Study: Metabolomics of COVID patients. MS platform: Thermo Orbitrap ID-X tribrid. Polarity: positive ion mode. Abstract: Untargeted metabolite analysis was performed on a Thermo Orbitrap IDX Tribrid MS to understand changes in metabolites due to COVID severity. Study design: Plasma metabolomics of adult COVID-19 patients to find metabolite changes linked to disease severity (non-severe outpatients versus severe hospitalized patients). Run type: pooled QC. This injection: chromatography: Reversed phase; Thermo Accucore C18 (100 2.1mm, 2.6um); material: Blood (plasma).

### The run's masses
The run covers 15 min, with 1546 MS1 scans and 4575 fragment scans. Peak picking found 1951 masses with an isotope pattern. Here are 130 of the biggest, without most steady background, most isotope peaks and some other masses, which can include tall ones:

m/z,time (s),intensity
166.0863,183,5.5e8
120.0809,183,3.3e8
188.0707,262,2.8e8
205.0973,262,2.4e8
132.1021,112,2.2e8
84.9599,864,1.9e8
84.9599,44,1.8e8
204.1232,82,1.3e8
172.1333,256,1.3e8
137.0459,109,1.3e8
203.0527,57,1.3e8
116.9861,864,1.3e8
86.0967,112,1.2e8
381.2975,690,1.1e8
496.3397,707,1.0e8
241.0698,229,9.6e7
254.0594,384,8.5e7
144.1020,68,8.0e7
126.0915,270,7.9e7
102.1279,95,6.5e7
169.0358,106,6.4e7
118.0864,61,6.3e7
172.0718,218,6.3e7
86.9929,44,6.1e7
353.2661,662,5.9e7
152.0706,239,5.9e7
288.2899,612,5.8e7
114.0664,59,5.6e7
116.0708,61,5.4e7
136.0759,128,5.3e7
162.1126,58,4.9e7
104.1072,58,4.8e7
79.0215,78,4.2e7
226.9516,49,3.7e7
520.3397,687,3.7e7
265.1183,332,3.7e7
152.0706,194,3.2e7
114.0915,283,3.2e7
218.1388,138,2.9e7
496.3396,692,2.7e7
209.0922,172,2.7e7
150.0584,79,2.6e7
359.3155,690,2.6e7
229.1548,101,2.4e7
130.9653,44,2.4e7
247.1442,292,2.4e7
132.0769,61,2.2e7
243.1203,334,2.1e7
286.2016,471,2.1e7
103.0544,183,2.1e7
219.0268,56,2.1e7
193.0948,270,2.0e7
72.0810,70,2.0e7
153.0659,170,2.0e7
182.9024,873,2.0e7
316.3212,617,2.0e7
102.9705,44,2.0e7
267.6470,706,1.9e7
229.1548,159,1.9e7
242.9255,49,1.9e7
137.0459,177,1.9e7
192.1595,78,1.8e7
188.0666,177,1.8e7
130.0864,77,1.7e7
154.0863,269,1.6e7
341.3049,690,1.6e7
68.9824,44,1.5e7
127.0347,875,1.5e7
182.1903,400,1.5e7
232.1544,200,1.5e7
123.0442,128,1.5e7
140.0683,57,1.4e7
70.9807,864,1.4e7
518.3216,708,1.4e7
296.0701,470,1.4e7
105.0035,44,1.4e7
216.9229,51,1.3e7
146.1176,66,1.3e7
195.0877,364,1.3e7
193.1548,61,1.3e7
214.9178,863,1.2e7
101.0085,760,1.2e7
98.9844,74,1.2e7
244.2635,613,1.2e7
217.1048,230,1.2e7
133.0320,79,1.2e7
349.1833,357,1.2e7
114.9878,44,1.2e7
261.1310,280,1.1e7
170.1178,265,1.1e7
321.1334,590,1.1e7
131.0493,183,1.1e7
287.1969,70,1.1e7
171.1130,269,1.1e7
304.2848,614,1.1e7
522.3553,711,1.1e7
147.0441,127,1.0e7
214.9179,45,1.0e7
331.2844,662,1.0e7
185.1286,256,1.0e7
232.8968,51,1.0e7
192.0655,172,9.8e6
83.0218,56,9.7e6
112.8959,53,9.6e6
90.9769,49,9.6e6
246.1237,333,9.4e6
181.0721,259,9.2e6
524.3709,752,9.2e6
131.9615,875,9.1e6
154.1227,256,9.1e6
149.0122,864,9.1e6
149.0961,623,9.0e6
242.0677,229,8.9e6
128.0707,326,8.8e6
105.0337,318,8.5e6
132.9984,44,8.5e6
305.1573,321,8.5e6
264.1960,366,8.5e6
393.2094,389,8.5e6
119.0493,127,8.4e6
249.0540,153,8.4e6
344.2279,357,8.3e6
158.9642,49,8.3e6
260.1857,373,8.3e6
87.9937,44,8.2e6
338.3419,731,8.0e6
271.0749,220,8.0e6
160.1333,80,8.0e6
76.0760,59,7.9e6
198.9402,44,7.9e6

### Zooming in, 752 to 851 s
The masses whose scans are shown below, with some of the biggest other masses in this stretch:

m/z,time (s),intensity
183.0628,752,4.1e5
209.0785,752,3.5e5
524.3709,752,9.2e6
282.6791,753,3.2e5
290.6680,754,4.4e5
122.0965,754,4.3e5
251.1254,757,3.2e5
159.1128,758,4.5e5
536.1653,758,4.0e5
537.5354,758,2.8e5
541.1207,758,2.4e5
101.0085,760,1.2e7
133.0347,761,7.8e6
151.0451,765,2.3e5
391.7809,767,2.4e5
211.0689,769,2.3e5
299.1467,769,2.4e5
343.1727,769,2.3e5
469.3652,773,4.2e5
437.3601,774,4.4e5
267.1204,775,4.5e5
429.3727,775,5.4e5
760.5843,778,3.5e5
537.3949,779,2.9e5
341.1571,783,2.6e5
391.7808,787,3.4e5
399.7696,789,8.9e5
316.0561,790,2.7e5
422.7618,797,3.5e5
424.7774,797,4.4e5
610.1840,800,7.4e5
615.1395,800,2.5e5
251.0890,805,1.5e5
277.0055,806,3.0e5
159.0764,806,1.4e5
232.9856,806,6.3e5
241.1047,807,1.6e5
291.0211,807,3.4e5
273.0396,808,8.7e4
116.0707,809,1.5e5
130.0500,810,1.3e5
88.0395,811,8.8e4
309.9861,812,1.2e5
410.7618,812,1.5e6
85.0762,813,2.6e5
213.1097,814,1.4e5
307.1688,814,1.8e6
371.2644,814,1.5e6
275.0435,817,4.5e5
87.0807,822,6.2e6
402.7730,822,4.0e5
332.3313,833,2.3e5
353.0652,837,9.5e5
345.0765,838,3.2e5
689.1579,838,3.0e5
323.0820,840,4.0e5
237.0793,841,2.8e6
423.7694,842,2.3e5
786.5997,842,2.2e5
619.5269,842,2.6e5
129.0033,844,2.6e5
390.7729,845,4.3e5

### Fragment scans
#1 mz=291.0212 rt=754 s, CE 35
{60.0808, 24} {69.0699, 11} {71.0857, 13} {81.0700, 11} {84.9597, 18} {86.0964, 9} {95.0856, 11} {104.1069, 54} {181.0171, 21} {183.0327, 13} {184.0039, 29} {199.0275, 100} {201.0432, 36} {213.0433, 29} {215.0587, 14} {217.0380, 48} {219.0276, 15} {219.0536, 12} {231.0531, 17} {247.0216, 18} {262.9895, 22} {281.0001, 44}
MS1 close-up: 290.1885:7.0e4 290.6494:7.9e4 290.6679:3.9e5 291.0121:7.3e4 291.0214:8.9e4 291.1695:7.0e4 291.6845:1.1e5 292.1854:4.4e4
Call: Likely metal adduct ion. A better scan would help confirm this. The spectrum may be mixed.

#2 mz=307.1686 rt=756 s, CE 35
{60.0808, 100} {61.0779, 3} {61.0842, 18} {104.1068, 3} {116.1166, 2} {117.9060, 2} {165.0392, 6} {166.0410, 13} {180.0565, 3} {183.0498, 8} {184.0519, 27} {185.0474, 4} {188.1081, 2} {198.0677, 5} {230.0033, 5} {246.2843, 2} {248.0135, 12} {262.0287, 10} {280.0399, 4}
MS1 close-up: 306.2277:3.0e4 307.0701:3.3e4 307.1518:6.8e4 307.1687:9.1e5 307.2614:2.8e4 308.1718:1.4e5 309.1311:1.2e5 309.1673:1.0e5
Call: Small ions: 60.0808 C3H10N+. Candidate ion formulas, none certain: C13H27N2O4S+, score 0.34.

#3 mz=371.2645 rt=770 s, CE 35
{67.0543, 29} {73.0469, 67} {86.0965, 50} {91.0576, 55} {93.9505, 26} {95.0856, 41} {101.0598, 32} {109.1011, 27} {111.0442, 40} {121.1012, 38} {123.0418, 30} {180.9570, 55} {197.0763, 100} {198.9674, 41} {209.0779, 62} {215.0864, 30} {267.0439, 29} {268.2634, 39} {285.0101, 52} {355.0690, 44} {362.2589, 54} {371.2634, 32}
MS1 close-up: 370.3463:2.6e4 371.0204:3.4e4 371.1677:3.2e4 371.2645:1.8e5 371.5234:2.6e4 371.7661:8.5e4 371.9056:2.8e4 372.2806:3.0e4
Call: Small ions: 121.1012 C9H13+, 111.0442 C6H7O2+, 109.1011 C8H13+, 101.0598 C5H9O2+, 95.0856 C7H11+, 86.0965 C5H12N+, 67.0543 C5H7+. Commonly read as 86.0965 (leucine or isoleucine immonium), though other structures fit. The spectrum may be mixed.

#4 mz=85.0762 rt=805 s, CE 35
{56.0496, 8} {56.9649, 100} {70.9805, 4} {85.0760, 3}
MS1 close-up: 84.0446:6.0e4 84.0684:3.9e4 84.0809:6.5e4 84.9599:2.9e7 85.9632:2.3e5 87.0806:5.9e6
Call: The ion is C4H9N2+. Possibly formed in the source. Some main peaks are unassigned, so the spectrum may be mixed. The spectrum may be mixed.

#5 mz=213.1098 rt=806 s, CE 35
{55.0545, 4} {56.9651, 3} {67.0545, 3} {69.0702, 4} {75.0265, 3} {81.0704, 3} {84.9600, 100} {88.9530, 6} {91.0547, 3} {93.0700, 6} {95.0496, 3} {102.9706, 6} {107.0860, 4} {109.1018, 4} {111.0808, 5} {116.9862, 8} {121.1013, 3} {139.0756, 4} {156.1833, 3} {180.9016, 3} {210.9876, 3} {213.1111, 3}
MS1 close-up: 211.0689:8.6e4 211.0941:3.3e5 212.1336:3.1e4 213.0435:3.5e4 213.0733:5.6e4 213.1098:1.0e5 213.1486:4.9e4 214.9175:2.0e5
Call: Best ion formula, uncertain: C9H18NaO4+. This spectrum alone may not be enough to confirm it. Some main peaks are unassigned, so the spectrum may be mixed. The spectrum may be mixed.

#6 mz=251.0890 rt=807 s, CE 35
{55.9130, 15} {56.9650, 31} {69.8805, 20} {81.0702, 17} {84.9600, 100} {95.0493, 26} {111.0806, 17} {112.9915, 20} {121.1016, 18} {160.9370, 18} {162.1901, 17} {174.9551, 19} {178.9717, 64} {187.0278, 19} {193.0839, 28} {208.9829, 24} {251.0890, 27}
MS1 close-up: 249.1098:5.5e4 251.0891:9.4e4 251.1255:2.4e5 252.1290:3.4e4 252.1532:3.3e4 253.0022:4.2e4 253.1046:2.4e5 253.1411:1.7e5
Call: Small ions: 121.1016 C9H13+, 111.0806 C7H11O+, 95.0493 C6H7O+, 81.0702 C6H9+. The spectrum may be mixed.

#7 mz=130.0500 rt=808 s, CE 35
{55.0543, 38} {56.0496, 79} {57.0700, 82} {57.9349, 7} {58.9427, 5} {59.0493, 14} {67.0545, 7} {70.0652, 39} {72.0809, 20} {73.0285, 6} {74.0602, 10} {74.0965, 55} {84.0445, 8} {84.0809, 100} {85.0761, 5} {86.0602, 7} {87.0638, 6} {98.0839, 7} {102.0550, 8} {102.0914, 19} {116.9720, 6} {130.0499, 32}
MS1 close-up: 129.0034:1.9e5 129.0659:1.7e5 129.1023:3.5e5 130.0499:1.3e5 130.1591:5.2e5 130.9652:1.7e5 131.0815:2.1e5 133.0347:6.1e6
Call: The ion is C5H8NO3+. The spectrum may be mixed.

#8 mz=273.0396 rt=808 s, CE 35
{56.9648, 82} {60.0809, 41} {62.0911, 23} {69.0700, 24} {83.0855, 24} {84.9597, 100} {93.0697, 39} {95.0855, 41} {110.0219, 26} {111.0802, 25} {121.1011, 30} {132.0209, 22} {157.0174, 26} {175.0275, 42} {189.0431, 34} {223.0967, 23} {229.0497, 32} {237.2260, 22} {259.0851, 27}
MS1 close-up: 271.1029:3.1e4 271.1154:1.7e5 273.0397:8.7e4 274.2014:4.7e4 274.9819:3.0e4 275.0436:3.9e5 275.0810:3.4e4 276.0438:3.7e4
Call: Losses from the precursor: CO2 to 229.0497, C2H8NO4P to 132.0209. Small ions: 69.0700 C5H9+, 60.0809 C3H10N+.

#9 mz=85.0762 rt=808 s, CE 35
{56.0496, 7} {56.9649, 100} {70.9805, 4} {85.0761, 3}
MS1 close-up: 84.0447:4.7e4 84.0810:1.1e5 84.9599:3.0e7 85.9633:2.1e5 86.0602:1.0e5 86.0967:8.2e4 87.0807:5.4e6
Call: The ion is C4H9N2+. Possibly formed in the source. Some main peaks are unassigned, so the spectrum may be mixed. The spectrum may be mixed.

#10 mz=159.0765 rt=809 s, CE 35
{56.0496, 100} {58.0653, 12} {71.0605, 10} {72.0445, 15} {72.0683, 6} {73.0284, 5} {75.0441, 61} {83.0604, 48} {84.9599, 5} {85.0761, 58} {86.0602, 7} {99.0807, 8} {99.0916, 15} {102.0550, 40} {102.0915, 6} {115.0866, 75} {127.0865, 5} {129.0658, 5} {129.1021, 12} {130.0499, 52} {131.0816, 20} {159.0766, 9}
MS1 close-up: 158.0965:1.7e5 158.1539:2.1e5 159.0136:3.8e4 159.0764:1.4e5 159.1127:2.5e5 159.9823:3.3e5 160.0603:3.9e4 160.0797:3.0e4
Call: Losses from the precursor: CO2 to 115.0866, C2H2O3 to 85.0761. Small ions: 131.0816 C5H11N2O2+, 130.0499 C5H8NO3+, 129.0658 C5H9N2O2+, 127.0865 C6H11N2O+, 115.0866 C5H11N2O+, 102.0550 C4H8NO2+, 99.0916 C5H11N2+, 86.0602 C4H8NO+, 85.0761 C4H9N2+, 83.0604 C4H7N2+, 75.0441 C3H7O2+, 72.0445 C3H6NO+, 71.0605 C3H7N2+, 58.0653 C3H8N+, 56.0496 C3H6N+. The spectrum may be mixed.

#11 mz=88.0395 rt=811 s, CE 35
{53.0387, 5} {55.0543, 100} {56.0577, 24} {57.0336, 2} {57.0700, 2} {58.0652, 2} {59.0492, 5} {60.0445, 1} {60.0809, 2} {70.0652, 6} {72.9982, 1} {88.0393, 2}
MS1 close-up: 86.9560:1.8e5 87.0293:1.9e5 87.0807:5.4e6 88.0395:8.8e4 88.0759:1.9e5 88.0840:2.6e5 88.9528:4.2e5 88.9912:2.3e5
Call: The ion is C3H6NO2+. Possibly formed in the source. Some main peaks are unassigned, so the spectrum may be mixed. The spectrum may be mixed.

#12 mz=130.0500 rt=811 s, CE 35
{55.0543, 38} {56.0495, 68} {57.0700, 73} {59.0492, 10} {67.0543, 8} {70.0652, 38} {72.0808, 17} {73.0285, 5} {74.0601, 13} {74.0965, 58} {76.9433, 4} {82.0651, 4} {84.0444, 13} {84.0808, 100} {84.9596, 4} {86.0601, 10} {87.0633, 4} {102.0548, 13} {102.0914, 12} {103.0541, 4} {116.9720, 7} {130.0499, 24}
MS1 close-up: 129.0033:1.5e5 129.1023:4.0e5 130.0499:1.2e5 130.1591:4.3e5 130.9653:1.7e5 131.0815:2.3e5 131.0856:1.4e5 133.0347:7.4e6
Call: The ion is C5H8NO3+. The spectrum may be mixed.

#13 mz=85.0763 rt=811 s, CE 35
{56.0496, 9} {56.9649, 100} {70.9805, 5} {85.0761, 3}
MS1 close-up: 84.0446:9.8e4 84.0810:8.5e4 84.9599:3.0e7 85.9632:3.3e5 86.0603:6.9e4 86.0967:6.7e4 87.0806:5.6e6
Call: The ion is C4H9N2+. Possibly formed in the source. Some main peaks are unassigned, so the spectrum may be mixed. The spectrum may be mixed.

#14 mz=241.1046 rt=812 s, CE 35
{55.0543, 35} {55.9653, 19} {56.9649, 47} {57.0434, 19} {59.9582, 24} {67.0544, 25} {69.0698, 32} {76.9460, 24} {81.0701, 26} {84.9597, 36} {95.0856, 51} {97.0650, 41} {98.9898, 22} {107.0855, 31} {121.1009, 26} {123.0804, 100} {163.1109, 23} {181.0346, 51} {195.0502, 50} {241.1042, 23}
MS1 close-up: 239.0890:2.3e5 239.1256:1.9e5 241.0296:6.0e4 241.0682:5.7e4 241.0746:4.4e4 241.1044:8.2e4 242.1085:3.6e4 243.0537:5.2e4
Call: Small ions: 97.0650 C6H9O+, 95.0856 C7H11+, 81.0701 C6H9+, 69.0698 C5H9+, 67.0544 C5H7+, 55.0543 C4H7+. The spectrum may be mixed.

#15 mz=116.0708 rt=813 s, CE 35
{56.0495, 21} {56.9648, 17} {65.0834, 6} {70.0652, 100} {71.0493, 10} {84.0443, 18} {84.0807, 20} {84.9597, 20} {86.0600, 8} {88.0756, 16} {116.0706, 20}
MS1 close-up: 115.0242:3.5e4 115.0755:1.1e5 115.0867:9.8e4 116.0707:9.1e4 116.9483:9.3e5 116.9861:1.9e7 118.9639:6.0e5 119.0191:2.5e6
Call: Likely formula C5H9NO2 ([M+H]+, ion C5H10NO2+).
Chance of each structure for C5H9NO2 [M+H]+:
Proline, O=C(O)C1CCCN1: 0.34
other: 0.66
Peak assignments:
56.0495 C3H6N+ loss of C2H4O2
70.0652 C4H8N+ loss of CH2O2
71.0493 C4H7O+ loss of CH3NO
84.0443 C4H6NO+ loss of CH4O
86.0600 C4H8NO+ loss of CH2O
88.0756 C4H10NO+ loss of CO
116.0706 C5H10NO2+ (precursor)

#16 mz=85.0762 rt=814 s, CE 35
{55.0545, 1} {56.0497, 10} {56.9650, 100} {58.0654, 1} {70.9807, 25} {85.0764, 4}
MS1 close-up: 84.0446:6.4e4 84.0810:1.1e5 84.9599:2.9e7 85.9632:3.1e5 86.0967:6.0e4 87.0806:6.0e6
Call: The ion is C4H9N2+. Possibly formed in the source. Some main peaks are unassigned, so the spectrum may be mixed. The spectrum may be mixed.

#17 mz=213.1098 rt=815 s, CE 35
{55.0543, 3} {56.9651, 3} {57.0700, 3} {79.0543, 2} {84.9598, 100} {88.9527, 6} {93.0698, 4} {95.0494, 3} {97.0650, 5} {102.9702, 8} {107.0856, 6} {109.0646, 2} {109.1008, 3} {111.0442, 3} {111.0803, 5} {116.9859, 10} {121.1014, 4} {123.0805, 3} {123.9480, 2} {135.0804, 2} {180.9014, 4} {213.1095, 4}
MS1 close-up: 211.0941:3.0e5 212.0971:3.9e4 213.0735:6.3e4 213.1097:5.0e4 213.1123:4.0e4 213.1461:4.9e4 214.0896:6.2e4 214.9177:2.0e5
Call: Best ion formula, uncertain: C9H18NaO4+. This spectrum alone may not be enough to confirm it. Some main peaks are unassigned, so the spectrum may be mixed. The spectrum may be mixed.

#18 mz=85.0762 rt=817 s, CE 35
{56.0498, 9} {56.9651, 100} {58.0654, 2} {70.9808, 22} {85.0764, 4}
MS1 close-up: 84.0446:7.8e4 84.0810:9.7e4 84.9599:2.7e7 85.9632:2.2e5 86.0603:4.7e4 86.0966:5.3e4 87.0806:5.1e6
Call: The ion is C4H9N2+. Possibly formed in the source. Some main peaks are unassigned, so the spectrum may be mixed. The spectrum may be mixed.

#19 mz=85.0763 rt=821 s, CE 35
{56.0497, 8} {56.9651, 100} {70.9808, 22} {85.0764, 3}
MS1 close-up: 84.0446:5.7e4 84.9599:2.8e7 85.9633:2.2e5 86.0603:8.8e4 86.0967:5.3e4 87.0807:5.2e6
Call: The ion is C4H9N2+. Possibly formed in the source. Some main peaks are unassigned, so the spectrum may be mixed. The spectrum may be mixed.

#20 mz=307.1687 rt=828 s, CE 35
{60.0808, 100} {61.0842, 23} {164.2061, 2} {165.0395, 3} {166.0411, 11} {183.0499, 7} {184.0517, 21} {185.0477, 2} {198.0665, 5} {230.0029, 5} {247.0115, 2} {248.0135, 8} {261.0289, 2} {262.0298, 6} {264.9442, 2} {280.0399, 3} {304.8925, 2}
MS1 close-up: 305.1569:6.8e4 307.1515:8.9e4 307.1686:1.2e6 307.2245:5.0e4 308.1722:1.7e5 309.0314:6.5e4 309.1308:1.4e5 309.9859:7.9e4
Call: Small ions: 60.0808 C3H10N+. Candidate ion formulas, none certain: C13H27N2O4S+, score 0.37.

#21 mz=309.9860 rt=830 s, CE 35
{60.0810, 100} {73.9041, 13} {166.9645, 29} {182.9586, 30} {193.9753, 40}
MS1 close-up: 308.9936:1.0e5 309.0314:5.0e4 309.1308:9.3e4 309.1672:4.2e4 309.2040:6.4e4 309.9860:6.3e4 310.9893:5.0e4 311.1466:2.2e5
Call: Likely inorganic or metal-containing ion. The spectrum may be mixed.

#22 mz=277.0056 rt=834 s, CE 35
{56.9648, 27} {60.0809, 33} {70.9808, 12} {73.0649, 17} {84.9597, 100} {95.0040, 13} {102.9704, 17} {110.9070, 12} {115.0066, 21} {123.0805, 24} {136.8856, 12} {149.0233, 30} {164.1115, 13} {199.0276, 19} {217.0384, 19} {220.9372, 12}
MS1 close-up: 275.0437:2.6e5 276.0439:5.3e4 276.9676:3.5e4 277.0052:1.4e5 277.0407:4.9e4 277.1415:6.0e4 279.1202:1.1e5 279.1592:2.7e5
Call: Probably not a sample metabolite as such: calcium adduct ion, CaC8H13O6S+. The spectrum may be mixed.

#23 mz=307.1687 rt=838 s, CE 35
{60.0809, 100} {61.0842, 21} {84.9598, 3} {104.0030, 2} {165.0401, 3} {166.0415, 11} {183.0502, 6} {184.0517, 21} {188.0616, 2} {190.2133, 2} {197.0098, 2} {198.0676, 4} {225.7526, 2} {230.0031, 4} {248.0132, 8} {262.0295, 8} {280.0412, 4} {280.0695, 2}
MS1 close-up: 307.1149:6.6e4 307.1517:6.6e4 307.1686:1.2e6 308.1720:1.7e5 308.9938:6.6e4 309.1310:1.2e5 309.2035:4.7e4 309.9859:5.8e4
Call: Small ions: 60.0809 C3H10N+. Candidate ion formulas, none certain: C13H27N2O4S+, score 0.17.

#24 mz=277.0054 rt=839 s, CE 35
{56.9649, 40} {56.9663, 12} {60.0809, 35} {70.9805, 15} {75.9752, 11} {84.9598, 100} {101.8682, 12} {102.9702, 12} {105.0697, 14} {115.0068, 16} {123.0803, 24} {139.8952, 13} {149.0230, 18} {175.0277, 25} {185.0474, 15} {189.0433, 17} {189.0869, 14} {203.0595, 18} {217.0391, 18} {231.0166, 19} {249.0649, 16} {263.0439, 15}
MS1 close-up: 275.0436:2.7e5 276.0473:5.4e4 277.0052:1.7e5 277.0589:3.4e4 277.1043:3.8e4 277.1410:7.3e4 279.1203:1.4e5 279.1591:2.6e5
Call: Small ions: 60.0809 C3H10N+.

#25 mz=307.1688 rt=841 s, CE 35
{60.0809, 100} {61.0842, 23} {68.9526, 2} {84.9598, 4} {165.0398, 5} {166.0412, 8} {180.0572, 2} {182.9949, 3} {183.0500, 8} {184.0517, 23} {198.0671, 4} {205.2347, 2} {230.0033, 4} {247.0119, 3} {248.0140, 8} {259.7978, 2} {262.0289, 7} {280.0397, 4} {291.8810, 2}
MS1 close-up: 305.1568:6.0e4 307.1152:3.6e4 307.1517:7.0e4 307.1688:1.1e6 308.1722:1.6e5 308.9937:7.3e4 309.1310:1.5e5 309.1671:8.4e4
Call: Small ions: 60.0809 C3H10N+. Candidate ion formulas, none certain: C13H27N2O4S+, score 0.17.

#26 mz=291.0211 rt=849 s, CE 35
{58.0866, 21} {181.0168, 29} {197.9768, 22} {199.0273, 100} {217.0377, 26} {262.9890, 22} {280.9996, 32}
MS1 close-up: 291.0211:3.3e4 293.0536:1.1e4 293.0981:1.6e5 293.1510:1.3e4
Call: Likely metal adduct ion. A better scan would help confirm this.

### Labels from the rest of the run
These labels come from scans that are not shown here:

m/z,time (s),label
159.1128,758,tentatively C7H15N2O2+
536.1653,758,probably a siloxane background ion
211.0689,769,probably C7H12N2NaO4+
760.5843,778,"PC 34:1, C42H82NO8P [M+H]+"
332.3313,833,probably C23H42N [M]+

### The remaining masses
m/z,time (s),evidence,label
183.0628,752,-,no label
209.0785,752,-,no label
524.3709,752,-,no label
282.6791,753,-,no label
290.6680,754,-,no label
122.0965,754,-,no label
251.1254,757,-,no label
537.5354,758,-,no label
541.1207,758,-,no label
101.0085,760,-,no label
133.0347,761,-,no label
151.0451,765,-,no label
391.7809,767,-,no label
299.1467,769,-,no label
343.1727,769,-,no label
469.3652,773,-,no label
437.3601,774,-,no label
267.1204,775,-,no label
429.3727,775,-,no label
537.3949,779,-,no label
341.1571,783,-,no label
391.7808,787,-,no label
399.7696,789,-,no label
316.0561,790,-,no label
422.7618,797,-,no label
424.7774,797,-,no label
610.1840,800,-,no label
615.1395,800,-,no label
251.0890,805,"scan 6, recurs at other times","no label (perhaps background, or a peak's tail)"
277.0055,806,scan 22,probably a calcium adduct ion
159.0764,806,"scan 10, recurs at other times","no label (perhaps background, or a peak's tail)"
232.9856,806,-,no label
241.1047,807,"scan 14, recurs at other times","no label (perhaps background, or a peak's tail)"
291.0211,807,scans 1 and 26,probably a metal adduct ion
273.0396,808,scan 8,no label
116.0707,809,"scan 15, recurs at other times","probably C5H9NO2 [M+H]+ (perhaps background, or a peak's tail)"
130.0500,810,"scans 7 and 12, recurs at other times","probably C5H8NO3+ (the spectrum may be mixed) (perhaps background, or a peak's tail)"
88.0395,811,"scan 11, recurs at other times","probably C3H6NO2+ (the spectrum may be mixed) (perhaps background, or a peak's tail)"
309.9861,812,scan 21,probably an inorganic or metal-containing ion
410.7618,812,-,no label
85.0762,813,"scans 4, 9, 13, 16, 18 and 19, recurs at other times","probably C4H9N2+ (the spectrum may be mixed) (perhaps background, or a peak's tail)"
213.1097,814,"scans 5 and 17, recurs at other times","tentatively C9H18NaO4+ (the spectrum may be mixed) (perhaps background, or a peak's tail)"
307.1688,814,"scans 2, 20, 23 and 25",no label
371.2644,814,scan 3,no label
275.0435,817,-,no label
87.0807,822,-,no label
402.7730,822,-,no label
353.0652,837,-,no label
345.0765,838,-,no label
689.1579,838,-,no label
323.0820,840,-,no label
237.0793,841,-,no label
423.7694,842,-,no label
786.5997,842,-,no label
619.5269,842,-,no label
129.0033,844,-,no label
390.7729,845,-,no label